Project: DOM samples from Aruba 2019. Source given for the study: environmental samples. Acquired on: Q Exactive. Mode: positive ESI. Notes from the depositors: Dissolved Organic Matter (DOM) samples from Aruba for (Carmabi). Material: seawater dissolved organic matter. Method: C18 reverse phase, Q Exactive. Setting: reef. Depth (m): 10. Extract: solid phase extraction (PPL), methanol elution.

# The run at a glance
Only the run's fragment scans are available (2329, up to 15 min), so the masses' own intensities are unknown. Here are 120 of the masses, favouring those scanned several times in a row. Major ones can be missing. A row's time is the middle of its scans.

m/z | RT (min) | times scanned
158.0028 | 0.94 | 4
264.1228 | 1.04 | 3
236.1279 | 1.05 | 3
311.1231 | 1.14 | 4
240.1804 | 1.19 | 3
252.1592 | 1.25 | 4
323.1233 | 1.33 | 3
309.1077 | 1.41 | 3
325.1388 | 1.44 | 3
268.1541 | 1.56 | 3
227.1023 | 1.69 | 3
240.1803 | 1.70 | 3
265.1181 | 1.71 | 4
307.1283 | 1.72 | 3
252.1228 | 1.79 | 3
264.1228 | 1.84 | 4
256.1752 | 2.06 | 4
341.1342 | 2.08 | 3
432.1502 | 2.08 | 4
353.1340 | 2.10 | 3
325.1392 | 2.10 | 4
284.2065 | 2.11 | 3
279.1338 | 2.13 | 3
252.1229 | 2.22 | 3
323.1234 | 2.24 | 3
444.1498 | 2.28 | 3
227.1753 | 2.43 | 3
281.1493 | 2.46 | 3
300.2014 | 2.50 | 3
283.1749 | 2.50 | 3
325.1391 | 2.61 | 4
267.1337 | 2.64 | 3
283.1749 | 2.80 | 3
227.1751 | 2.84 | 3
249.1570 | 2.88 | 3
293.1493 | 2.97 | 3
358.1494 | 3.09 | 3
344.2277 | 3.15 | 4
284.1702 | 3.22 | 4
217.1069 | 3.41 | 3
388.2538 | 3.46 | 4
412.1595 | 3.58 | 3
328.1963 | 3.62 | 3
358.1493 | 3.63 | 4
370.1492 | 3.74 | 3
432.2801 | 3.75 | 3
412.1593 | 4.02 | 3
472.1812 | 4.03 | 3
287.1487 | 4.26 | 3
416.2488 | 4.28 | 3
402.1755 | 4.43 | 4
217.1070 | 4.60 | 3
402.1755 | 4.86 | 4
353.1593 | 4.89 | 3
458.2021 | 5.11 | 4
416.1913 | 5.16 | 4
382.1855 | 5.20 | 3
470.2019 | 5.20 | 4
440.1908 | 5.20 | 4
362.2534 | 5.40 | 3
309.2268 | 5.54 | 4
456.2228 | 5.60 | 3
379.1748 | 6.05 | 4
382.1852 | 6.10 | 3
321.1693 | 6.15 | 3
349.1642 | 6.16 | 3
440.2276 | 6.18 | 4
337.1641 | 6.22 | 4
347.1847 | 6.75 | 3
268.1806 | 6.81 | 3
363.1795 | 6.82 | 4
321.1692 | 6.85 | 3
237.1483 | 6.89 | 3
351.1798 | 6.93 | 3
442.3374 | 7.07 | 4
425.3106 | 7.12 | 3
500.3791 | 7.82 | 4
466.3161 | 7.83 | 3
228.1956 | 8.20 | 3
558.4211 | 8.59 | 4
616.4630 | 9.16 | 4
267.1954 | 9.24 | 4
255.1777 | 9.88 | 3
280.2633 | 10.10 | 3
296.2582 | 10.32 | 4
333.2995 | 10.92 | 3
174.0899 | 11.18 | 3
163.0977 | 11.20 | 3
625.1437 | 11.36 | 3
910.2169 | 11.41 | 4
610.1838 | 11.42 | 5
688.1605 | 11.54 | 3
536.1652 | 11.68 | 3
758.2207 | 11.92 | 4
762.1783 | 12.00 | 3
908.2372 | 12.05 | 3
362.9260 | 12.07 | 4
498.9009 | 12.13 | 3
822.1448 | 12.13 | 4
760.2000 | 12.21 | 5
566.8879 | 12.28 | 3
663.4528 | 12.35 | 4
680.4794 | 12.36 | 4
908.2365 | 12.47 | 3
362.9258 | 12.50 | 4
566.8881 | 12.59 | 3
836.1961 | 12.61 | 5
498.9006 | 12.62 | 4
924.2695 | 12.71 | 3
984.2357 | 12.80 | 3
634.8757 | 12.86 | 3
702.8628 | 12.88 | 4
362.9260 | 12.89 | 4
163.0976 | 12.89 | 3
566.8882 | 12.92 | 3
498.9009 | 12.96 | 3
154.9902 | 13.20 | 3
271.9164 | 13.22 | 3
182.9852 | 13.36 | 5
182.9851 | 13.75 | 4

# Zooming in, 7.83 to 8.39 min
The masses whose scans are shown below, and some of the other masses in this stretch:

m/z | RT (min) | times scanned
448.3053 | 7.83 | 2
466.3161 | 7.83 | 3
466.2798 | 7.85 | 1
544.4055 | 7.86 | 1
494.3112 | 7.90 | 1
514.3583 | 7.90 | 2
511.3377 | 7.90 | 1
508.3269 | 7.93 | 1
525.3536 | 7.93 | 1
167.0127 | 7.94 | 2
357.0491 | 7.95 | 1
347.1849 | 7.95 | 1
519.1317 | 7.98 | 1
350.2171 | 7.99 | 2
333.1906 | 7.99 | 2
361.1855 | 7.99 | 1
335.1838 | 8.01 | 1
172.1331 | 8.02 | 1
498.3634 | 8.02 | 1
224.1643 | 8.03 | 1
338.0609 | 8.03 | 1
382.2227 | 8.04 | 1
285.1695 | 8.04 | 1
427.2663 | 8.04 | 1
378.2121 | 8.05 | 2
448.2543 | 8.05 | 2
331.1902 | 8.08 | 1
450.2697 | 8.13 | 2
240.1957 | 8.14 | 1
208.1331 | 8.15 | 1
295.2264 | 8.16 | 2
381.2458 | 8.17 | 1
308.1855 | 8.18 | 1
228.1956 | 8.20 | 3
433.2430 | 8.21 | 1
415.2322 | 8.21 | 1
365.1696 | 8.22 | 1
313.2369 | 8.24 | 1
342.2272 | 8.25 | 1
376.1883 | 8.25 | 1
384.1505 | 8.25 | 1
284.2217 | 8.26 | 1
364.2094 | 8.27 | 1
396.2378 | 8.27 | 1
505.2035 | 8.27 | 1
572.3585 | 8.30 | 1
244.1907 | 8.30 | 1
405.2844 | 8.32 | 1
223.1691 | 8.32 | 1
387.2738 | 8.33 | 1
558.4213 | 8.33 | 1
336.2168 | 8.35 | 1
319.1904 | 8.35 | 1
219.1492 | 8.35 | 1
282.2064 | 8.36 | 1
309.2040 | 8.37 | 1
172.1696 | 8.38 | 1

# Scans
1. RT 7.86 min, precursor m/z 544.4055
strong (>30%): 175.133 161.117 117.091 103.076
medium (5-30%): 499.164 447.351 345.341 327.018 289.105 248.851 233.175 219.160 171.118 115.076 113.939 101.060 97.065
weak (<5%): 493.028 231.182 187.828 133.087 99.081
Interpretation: C26H58NO10+; most likely C26H54O10 as [M+NH4]+. No structure assigned. Confidence 0.97.
Peaks:
  97.065 C6H9O+
  99.081 C6H11O+
  101.060 C5H9O2+
  103.076 C5H11O2+
  115.076 C6H11O2+
  117.091 C6H13O2+
  133.087 C6H13O3+
  161.117 C8H17O3+
  171.118 C13H15+
  175.133 C9H19O3+
  219.160 C11H23O4+
  233.175 C12H25O4+
Possible structures for C26H54O10 [M+NH4]+ (probability):
  CC(O)COC(C)COC(C)COC(C)COC(C)COC(C)COC(C)COC(C)COCCO (in silico), p=15%
  CCOCC(O)COC(C)COC(C)COC(C)COC(C)COC(C)COC(C)COC(C)CO, p=5%
  CC(CO)OCC(C)OCC(C)OCC(C)OCC(C)OCC(C)OCC(C)OCC(C)OCCO (in silico), p=5%
  none of these, p=75%

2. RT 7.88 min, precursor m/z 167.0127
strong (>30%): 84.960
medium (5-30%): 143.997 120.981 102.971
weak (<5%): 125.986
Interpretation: Likely inorganic or metal-containing ion. Confidence 0.80.

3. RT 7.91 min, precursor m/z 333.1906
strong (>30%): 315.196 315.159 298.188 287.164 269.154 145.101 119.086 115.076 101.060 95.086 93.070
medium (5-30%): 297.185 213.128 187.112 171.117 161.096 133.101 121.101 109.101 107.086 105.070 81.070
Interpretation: C16H29O7+; most likely C16H28O7 as [M+H]+. No structure assigned. A better scan would help confirm this. Confidence 0.91.
Peaks:
  81.070 C6H9+
  93.070 C7H9+
  95.086 C7H11+
  101.060 C5H9O2+
  105.070 C8H9+
  107.086 C8H11+
  109.101 C8H13+
  115.076 C6H11O2+
  119.086 C9H11+
  121.101 C9H13+
  133.101 C10H13+
  145.101 C11H13+
  161.096 C11H13O+
  171.117 C13H15+
  187.112 C13H15O+
  213.128 C15H17O+

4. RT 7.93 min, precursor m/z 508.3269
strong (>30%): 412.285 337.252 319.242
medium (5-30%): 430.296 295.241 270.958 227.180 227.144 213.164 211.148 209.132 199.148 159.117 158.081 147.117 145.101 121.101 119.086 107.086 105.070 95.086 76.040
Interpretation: C28H46NO7+; most likely C28H45NO7 as [M+H]+. No structure assigned. Confidence 0.97.
Peaks:
  76.040 C2H6NO2+
  95.086 C7H11+
  105.070 C8H9+
  107.086 C8H11+
  119.086 C9H11+
  121.101 C9H13+
  145.101 C11H13+
  147.117 C11H15+
  158.081 C7H12NO3+
  159.117 C12H15+
  199.148 C15H19+
  209.132 C16H17+
  211.148 C16H19+
  213.164 C16H21+
  227.144 C16H19O+
  227.180 C17H23+
  412.285 C26H38NO3+
  430.296 C26H40NO4+ (loss of C2H6O3)

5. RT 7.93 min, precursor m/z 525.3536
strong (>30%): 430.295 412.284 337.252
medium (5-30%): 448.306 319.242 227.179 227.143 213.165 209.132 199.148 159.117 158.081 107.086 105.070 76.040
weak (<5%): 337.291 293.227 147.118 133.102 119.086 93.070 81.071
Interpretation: Appears at about the same time as scan 4, and together they fit one molecule, C28H45NO7, as [M+H]+ there and [M+NH4]+ here. That would make the ion C28H49N2O7+.
Peaks:
  76.040 C2H6NO2+
  81.071 C6H9+
  105.070 C8H9+
  107.086 C8H11+
  133.102 C10H13+
  147.118 C11H15+
  158.081 C7H12NO3+
  159.117 C12H15+
  199.148 C15H19+
  209.132 C16H17+
  213.165 C16H21+
  227.143 C16H19O+
  227.179 C17H23+
  412.284 C26H38NO3+
  430.295 C26H40NO4+
  448.306 C26H42NO5+ (loss of C2H7NO2)

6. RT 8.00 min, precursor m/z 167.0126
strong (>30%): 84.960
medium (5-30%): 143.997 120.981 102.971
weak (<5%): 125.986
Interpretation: Likely inorganic or metal-containing ion. Confidence 0.80.

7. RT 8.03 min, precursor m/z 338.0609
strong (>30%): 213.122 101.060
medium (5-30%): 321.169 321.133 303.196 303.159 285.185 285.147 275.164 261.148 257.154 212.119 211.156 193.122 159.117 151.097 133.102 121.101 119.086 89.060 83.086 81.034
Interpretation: Small ions: 133.102 C10H13+, 121.101 C9H13+, 119.086 C9H11+, 101.060 C5H9O2+, 89.060 C4H9O2+, 83.086 C6H11+, 81.034 C5H5O+.

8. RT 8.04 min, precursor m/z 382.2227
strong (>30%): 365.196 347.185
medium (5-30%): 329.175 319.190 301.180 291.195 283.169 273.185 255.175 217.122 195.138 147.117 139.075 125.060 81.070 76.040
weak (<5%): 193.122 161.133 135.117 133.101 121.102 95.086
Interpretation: Ion formula C20H32NO6+; adduct and structure open. Confidence 1.00.
Peaks:
  81.070 C6H9+
  95.086 C7H11+
  121.102 C9H13+
  125.060 C7H9O2+
  133.101 C10H13+
  135.117 C10H15+
  139.075 C8H11O2+
  147.117 C11H15+
  161.133 C12H17+
  193.122 C12H17O2+
  195.138 C12H19O2+
  217.122 C14H17O2+
  255.175 C18H23O+
  273.185 C18H25O2+
  291.195 C18H27O3+ (loss of C2H5NO3)
  301.180 C19H25O3+
  319.190 C19H27O4+ (loss of CH5NO2)
  329.175 C20H25O4+ (loss of 2 H2O + NH3)
  347.185 C20H27O5+ (loss of H2O + NH3)
  365.196 C20H29O6+ (loss of NH3)

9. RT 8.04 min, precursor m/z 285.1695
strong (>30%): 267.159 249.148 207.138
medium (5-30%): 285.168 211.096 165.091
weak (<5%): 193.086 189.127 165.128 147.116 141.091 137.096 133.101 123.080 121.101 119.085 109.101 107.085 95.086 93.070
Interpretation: C15H25O5+; most likely C15H24O5 as [M+H]+. No structure assigned. Confidence 0.96.
Peaks:
  165.091 C10H13O2+
  165.128 C11H17O+
  207.138 C13H19O2+ (loss of C2H6O3)
  211.096 C11H15O4+ (loss of C4H10O)
  249.148 C15H21O3+ (loss of 2 H2O)
  267.159 C15H23O4+ (loss of H2O)
  285.168 C15H25O5+ precursor
Possible structures for C15H24O5 [M+H]+ (probability):
  Dihydroartemisinin, CC1CCC2C(C)C(O)OC3OC4(C)CCC1C32OO4, p=15%
  CC(C)(C)C1(O)CC2OCCC23COC2OCC(O)C231, p=3%
  none of these, p=82%

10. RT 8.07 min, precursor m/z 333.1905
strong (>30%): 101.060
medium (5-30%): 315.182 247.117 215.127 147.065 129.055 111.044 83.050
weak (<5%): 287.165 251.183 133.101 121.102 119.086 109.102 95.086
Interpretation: C16H29O7+; most likely C16H28O7 as [M+H]+. No structure assigned. Confidence 0.94.
Peaks:
  83.050 C5H7O+
  101.060 C5H9O2+
  111.044 C6H7O2+
  129.055 C6H9O3+
  147.065 C6H11O4+
  215.127 C11H19O4+
  315.182 C16H27O6+ (loss of H2O)

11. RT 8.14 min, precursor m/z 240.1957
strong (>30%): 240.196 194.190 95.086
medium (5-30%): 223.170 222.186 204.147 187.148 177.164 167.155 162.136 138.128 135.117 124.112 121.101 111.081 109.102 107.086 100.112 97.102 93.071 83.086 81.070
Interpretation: Ion formula C14H26NO2+; adduct and structure open. Confidence 1.00.
Peaks:
  81.070 C6H9+
  83.086 C6H11+
  93.071 C7H9+
  95.086 C7H11+
  97.102 C7H13+
  100.112 C6H14N+
  107.086 C8H11+
  109.102 C8H13+
  111.081 C7H11O+
  121.101 C9H13+
  124.112 C8H14N+
  135.117 C10H15+
  138.128 C9H16N+
  177.164 C13H21+ (loss of CH5NO2)
  187.148 C14H19+ (loss of 2 H2O + NH3)
  194.190 C13H24N+ (loss of CH2O2)
  222.186 C14H24NO+ (loss of H2O)
  223.170 C14H23O2+ (loss of NH3)
  240.196 C14H26NO2+ precursor
Possible structures (probability):
  14-amino-14-oxotetradecanoic acid, NC(=O)CCCCCCCCCCCCC(=O)O as [M+H-H2O]+ (in silico), p=11%
  azacyclopentadecane-2,15-dione, O=C1CCCCCCCCCCCCC(=O)N1 as [M+H]+, p=9%
  13-cyanotridecanoic acid, N#CCCCCCCCCCCCCC(=O)O as [M+H]+, p=5%
  none of these, p=75%

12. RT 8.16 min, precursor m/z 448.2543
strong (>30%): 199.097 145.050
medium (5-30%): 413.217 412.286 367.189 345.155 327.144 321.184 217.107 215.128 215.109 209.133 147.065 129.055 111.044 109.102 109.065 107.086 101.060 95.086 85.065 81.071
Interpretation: C21H38NO9+; most likely C21H34O9 as [M+NH4]+. No structure assigned. Confidence 0.76.
Peaks:
  81.071 C6H9+
  85.065 C5H9O+
  95.086 C7H11+
  101.060 C5H9O2+
  107.086 C8H11+
  109.065 C7H9O+
  109.102 C8H13+
  111.044 C6H7O2+
  129.055 C6H9O3+
  145.050 C6H9O4+
  147.065 C6H11O4+
  199.097 C10H15O4+
  209.133 C16H17+
  215.128 C11H19O4+
  217.107 C10H17O5+
  345.155 C16H25O8+
  413.217 C21H33O8+ (loss of H2O + NH3)

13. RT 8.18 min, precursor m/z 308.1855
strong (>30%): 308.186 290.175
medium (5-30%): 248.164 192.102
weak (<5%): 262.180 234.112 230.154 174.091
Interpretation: C17H26NO4+; most likely C17H25NO4 as [M+H]+. No structure assigned. Confidence 0.93.
Peaks:
  192.102 C11H14NO2+
  234.112 C13H16NO3+ (loss of C4H10O)
  248.164 C15H22NO2+ (loss of C2H4O2)
  262.180 C16H24NO2+ (loss of CH2O2)
  290.175 C17H24NO3+ (loss of H2O)
  308.186 C17H26NO4+ precursor

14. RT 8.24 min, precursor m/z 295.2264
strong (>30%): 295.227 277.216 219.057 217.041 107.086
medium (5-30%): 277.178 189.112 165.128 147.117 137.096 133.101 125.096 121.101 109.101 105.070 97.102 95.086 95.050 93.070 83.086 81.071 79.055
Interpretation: Ion formula C18H31O3+; adduct and structure open. Confidence 1.00.
Peaks:
  79.055 C6H7+
  81.071 C6H9+
  83.086 C6H11+
  93.070 C7H9+
  95.050 C6H7O+
  95.086 C7H11+
  97.102 C7H13+
  105.070 C8H9+
  107.086 C8H11+
  109.101 C8H13+
  121.101 C9H13+
  125.096 C8H13O+
  133.101 C10H13+
  137.096 C9H13O+
  147.117 C11H15+
  165.128 C11H17O+
  277.216 C18H29O2+ (loss of H2O)
  295.227 C18H31O3+ precursor

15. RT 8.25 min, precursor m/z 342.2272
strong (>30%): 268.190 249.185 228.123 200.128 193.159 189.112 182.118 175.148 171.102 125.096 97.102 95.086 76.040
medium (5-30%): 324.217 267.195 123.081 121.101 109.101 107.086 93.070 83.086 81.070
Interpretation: A weak lead: FA 16:2;O2 amide of glycine, C18H31NO5, [M+H]+. Confidence 0.55.
Peaks:
  76.040 C2H6NO2+
  81.070 C6H9+
  83.086 C6H11+
  93.070 C7H9+
  95.086 C7H11+
  97.102 C7H13+
  107.086 C8H11+
  109.101 C8H13+
  121.101 C9H13+
  123.081 C8H11O+
  125.096 C8H13O+
  171.102 C9H15O3+
  175.148 C13H19+
  182.118 C10H16NO2+
  189.112 C9H17O4+
  193.159 C13H21O+
  200.128 C10H18NO3+
  228.123 C11H18NO4+
  249.185 C16H25O2+ (loss of C2H7NO3)
  267.195 C16H27O3+ (loss of C2H5NO2)
  268.190 C15H26NO3+ (loss of C3H6O2)
  324.217 C18H30NO4+ (loss of H2O)

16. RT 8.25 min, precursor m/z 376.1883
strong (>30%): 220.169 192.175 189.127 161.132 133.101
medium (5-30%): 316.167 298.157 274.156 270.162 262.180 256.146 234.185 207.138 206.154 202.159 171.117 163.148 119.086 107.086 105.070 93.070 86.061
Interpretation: Candidate ion formulas, none certain: C17H31NO6P+, score 0.15. Losses from the precursor: C2H4O2 to 316.167. Small ions: 171.117 C13H15+, 163.148 C12H19+, 161.132 C12H17+, 133.101 C10H13+, 119.086 C9H11+, 107.086 C8H11+, 105.070 C8H9+, 93.070 C7H9+, 86.061 C4H8NO+.

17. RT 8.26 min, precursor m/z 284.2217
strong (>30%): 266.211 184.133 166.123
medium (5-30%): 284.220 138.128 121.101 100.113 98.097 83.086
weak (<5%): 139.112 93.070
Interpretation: C16H30NO3+; most likely C16H29NO3 as [M+H]+. No structure assigned. Confidence 0.97.
Peaks:
  83.086 C6H11+
  93.070 C7H9+
  98.097 C6H12N+
  100.113 C6H14N+
  121.101 C9H13+
  138.128 C9H16N+
  166.123 C10H16NO+
  184.133 C10H18NO2+
  266.211 C16H28NO2+ (loss of H2O)
  284.220 C16H30NO3+ precursor
Possible structures for C16H29NO3 [M+H]+ (probability):
  O=C(O)CCCCCCCCC(=O)NC1CCCCC1 (in silico), p=19%
  none of these, p=81%

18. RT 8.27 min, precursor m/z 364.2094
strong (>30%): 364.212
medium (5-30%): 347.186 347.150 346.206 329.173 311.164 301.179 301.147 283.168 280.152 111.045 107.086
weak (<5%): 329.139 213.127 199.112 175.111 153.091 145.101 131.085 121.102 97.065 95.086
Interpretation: Elutes with scan 15, and together they fit one molecule, C18H31NO5, as [M+H]+ there and [M+Na]+ here. A weak lead: FA 16:2;O2 amide of glycine, C18H31NO5, [M+Na]+. Another ion of the same compound would help confirm this. Confidence 0.51.
Peaks:
  95.086 C7H11+
  97.065 C6H9O+
  107.086 C8H11+
  111.045 C6H7O2+
  121.102 C9H13+
  131.085 C10H11+
  145.101 C11H13+
  153.091 C9H13O2+
  199.112 C14H15O+
  213.127 C15H17O+
  280.152 C13H23NNaO4+ (loss of C5H8O)
  301.179 C17H26NaO3+ (loss of CH5NO2)
  364.212 C18H31NNaO5+ precursor

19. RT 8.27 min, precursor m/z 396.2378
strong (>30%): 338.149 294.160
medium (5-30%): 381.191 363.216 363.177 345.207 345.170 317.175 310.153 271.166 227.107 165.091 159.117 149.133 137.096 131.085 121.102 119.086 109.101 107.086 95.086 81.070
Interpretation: Best ion formula, uncertain: C21H34NO6+.

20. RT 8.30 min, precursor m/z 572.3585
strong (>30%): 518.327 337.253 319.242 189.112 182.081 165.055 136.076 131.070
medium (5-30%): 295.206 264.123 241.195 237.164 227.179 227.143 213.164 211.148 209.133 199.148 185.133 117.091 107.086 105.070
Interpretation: Neutral formula C33H49NO7 ([M+H]+); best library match Tyr-CA, SMILES CC(CCC(=O)NC(Cc1ccc(O)cc1)C(=O)O)C1CCC2C3C(O)CC4CC(O)CCC4(C)C3CC(O)C12C. Isomers are not excluded.
Peaks:
  105.070 C8H9+
  107.086 C8H11+
  136.076 C8H10NO+ tyrosine immonium
  165.055 C9H9O3+
  182.081 C9H12NO3+
  185.133 C14H17+
  199.148 C15H19+
  209.133 C16H17+
  211.148 C16H19+
  213.164 C16H21+
  227.143 C16H19O+
  227.179 C17H23+
  237.164 C18H21+
  241.195 C18H25+
  264.123 C14H18NO4+
  295.206 C21H27O+
  319.242 C24H31+
  337.253 C24H33O+
  518.327 C33H44NO4+ (loss of 3 H2O)

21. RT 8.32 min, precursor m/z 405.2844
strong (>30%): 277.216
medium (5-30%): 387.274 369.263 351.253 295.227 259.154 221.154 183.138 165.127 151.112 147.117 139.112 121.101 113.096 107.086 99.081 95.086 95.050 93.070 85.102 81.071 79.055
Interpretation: A weak lead: MG 18:1;O3, C21H40O7, [M+H]+. Confidence 0.54.
Peaks:
  79.055 C6H7+
  81.071 C6H9+
  85.102 C6H13+
  93.070 C7H9+
  95.050 C6H7O+
  95.086 C7H11+
  99.081 C6H11O+
  107.086 C8H11+
  113.096 C7H13O+
  121.101 C9H13+
  139.112 C9H15O+
  147.117 C11H15+
  151.112 C10H15O+
  165.127 C11H17O+
  183.138 C11H19O2+
  221.154 C14H21O2+
  259.154 C13H23O5+
  277.216 C18H29O2+
  295.227 C18H31O3+
  351.253 C21H35O4+ (loss of 3 H2O)
  369.263 C21H37O5+ (loss of 2 H2O)
  387.274 C21H39O6+ (loss of H2O)

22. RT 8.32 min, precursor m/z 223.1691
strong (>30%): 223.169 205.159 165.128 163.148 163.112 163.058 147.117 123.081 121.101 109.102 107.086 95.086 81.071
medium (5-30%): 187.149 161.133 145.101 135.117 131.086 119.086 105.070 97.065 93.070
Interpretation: Ion formula C14H23O2+; adduct and structure open. Confidence 1.00.
Peaks:
  81.071 C6H9+
  93.070 C7H9+
  95.086 C7H11+
  97.065 C6H9O+
  105.070 C8H9+
  107.086 C8H11+
  109.102 C8H13+
  119.086 C9H11+
  121.101 C9H13+
  123.081 C8H11O+
  135.117 C10H15+ (loss of C4H8O2)
  145.101 C11H13+
  147.117 C11H15+ (loss of C3H8O2)
  161.133 C12H17+ (loss of C2H6O2)
  163.112 C11H15O+ (loss of C3H8O)
  163.148 C12H19+ (loss of C2H4O2)
  165.128 C11H17O+ (loss of C3H6O)
  187.149 C14H19+ (loss of 2 H2O)
  205.159 C14H21O+ (loss of H2O)
  223.169 C14H23O2+ precursor

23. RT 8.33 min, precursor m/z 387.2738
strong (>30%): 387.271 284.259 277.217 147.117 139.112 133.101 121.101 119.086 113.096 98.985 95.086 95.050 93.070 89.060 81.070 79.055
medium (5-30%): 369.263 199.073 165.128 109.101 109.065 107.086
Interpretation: Appears at about the same time as scan 21, and the two masses fit one molecule, C21H40O7, as [M+H]+ there and [M+H-H2O]+ here. The ion is then C21H39O6+.
Peaks:
  79.055 C6H7+
  81.070 C6H9+
  93.070 C7H9+
  95.050 C6H7O+
  95.086 C7H11+
  107.086 C8H11+
  109.065 C7H9O+
  109.101 C8H13+
  113.096 C7H13O+
  119.086 C9H11+
  121.101 C9H13+
  133.101 C10H13+
  139.112 C9H15O+
  147.117 C11H15+
  165.128 C11H17O+
  277.217 C18H29O2+
  369.263 C21H37O5+ (loss of H2O)
  387.271 C21H39O6+ precursor

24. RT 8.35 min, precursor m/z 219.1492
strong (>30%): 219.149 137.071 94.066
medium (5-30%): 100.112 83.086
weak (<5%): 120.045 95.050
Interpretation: Likely 1-cyclohexyl-3-phenylurea, O=C(Nc1ccccc1)NC1CCCCC1 (C13H18N2O, [M+H]+). Confidence 0.76.
Peaks:
  83.086 C6H11+
  94.066 C6H8N+
  100.112 C6H14N+
  137.071 C7H9N2O+ (loss of C6H10)
  219.149 C13H19N2O+ precursor
Possible structures for C13H18N2O [M+H]+ (probability):
  1-cyclohexyl-3-phenylurea, O=C(Nc1ccccc1)NC1CCCCC1, p=76%
  none of these, p=24%

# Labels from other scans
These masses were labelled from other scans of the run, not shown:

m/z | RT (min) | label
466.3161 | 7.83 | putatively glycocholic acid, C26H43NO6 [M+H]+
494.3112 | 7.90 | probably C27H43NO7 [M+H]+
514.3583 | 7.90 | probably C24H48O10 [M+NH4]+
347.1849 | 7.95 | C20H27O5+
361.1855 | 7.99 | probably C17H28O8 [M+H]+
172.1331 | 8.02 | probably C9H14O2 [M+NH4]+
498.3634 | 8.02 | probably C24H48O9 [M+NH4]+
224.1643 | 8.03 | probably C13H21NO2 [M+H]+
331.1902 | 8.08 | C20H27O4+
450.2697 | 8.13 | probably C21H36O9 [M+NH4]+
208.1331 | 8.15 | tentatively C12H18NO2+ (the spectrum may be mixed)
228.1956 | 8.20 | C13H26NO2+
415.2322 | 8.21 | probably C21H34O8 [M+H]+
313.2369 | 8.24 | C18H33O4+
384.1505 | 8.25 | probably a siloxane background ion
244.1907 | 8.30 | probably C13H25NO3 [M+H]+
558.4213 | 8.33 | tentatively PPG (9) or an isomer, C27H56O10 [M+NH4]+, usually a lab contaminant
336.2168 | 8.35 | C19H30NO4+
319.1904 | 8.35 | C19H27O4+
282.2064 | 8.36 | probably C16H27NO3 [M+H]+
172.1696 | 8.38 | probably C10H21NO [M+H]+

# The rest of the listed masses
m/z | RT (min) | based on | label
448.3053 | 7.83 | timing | probably [M+H-H2O]+ of the molecule that gives 466.3161 (putatively glycocholic acid)
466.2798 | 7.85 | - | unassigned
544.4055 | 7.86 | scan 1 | probably C26H54O10 [M+NH4]+
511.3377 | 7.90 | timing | probably [M+NH4]+ of the molecule that gives 494.3112 (C27H43NO7)
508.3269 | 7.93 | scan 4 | probably C28H45NO7 [M+H]+
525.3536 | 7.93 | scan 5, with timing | probably [M+NH4]+ of the molecule that gives 508.3269 (C28H45NO7)
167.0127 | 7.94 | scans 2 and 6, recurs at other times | probably an inorganic or metal-containing ion (perhaps background, or a peak's tail)
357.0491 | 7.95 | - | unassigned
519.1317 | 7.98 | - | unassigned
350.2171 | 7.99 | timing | probably [M+NH4]+ of the molecule that gives 333.1906 (C16H28O7)
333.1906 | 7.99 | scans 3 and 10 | probably C16H28O7 [M+H]+
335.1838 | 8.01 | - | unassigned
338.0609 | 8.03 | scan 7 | unassigned
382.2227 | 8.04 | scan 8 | C20H32NO6+
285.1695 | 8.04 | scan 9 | probably C15H24O5 [M+H]+
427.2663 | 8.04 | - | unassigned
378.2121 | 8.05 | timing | probably [M+NH4]+ of the molecule that gives 361.1855 (C17H28O8)
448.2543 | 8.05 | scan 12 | probably C21H34O9 [M+NH4]+
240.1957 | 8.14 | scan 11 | C14H26NO2+
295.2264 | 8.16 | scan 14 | C18H31O3+
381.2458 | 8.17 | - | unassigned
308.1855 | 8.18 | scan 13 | probably C17H25NO4 [M+H]+
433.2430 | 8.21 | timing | probably [M+H]+ of the molecule that gives 450.2697 (C21H36O9)
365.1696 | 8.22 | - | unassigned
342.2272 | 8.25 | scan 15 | tentatively FA 16:2;O2 amide of glycine, C18H31NO5 [M+H]+
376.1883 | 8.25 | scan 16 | unassigned
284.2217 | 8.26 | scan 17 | probably C16H29NO3 [M+H]+
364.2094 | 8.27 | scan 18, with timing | probably [M+Na]+ of the molecule that gives 342.2272 (tentatively FA 16:2;O2 amide of glycine)
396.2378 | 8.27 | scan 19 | tentatively C21H34NO6+
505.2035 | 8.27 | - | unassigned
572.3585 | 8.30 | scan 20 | putatively Tyr-CA, C33H49NO7 [M+H]+
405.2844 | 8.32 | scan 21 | tentatively MG 18:1;O3, C21H40O7 [M+H]+
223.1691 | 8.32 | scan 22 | C14H23O2+
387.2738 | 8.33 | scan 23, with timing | probably [M+H-H2O]+ of the molecule that gives 405.2844 (tentatively MG 18:1;O3)
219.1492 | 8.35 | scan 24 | likely 1-cyclohexyl-3-phenylurea, C13H18N2O [M+H]+
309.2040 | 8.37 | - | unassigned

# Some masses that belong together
- At 7.83 min, 2 masses probably come from one molecule, putatively glycocholic acid (C26H43NO6): 466.3161 [M+H]+ and 448.3053 [M+H-H2O]+.
- At 7.90 min, 2 masses probably come from one molecule, C27H43NO7: 494.3112 [M+H]+ and 511.3377 [M+NH4]+.
- At 7.93 min, 2 masses probably come from one molecule, C28H45NO7: 508.3269 [M+H]+ and 525.3536 [M+NH4]+.
- At 7.99 min, 2 masses probably come from one molecule, C16H28O7: 333.1906 [M+H]+ and 350.2171 [M+NH4]+.
- At 7.99 min, 2 masses probably come from one molecule, C17H28O8: 361.1855 [M+H]+ and 378.2121 [M+NH4]+.
- At 8.13 min, 2 masses probably come from one molecule, C21H36O9: 450.2697 [M+NH4]+ and 433.2430 [M+H]+.
- At 8.25 min, 2 masses probably come from one molecule, tentatively FA 16:2;O2 amide of glycine (C18H31NO5): 342.2272 [M+H]+ and 364.2094 [M+Na]+.
- At 8.32 min, 2 masses probably come from one molecule, tentatively MG 18:1;O3 (C21H40O7): 405.2844 [M+H]+ and 387.2738 [M+H-H2O]+.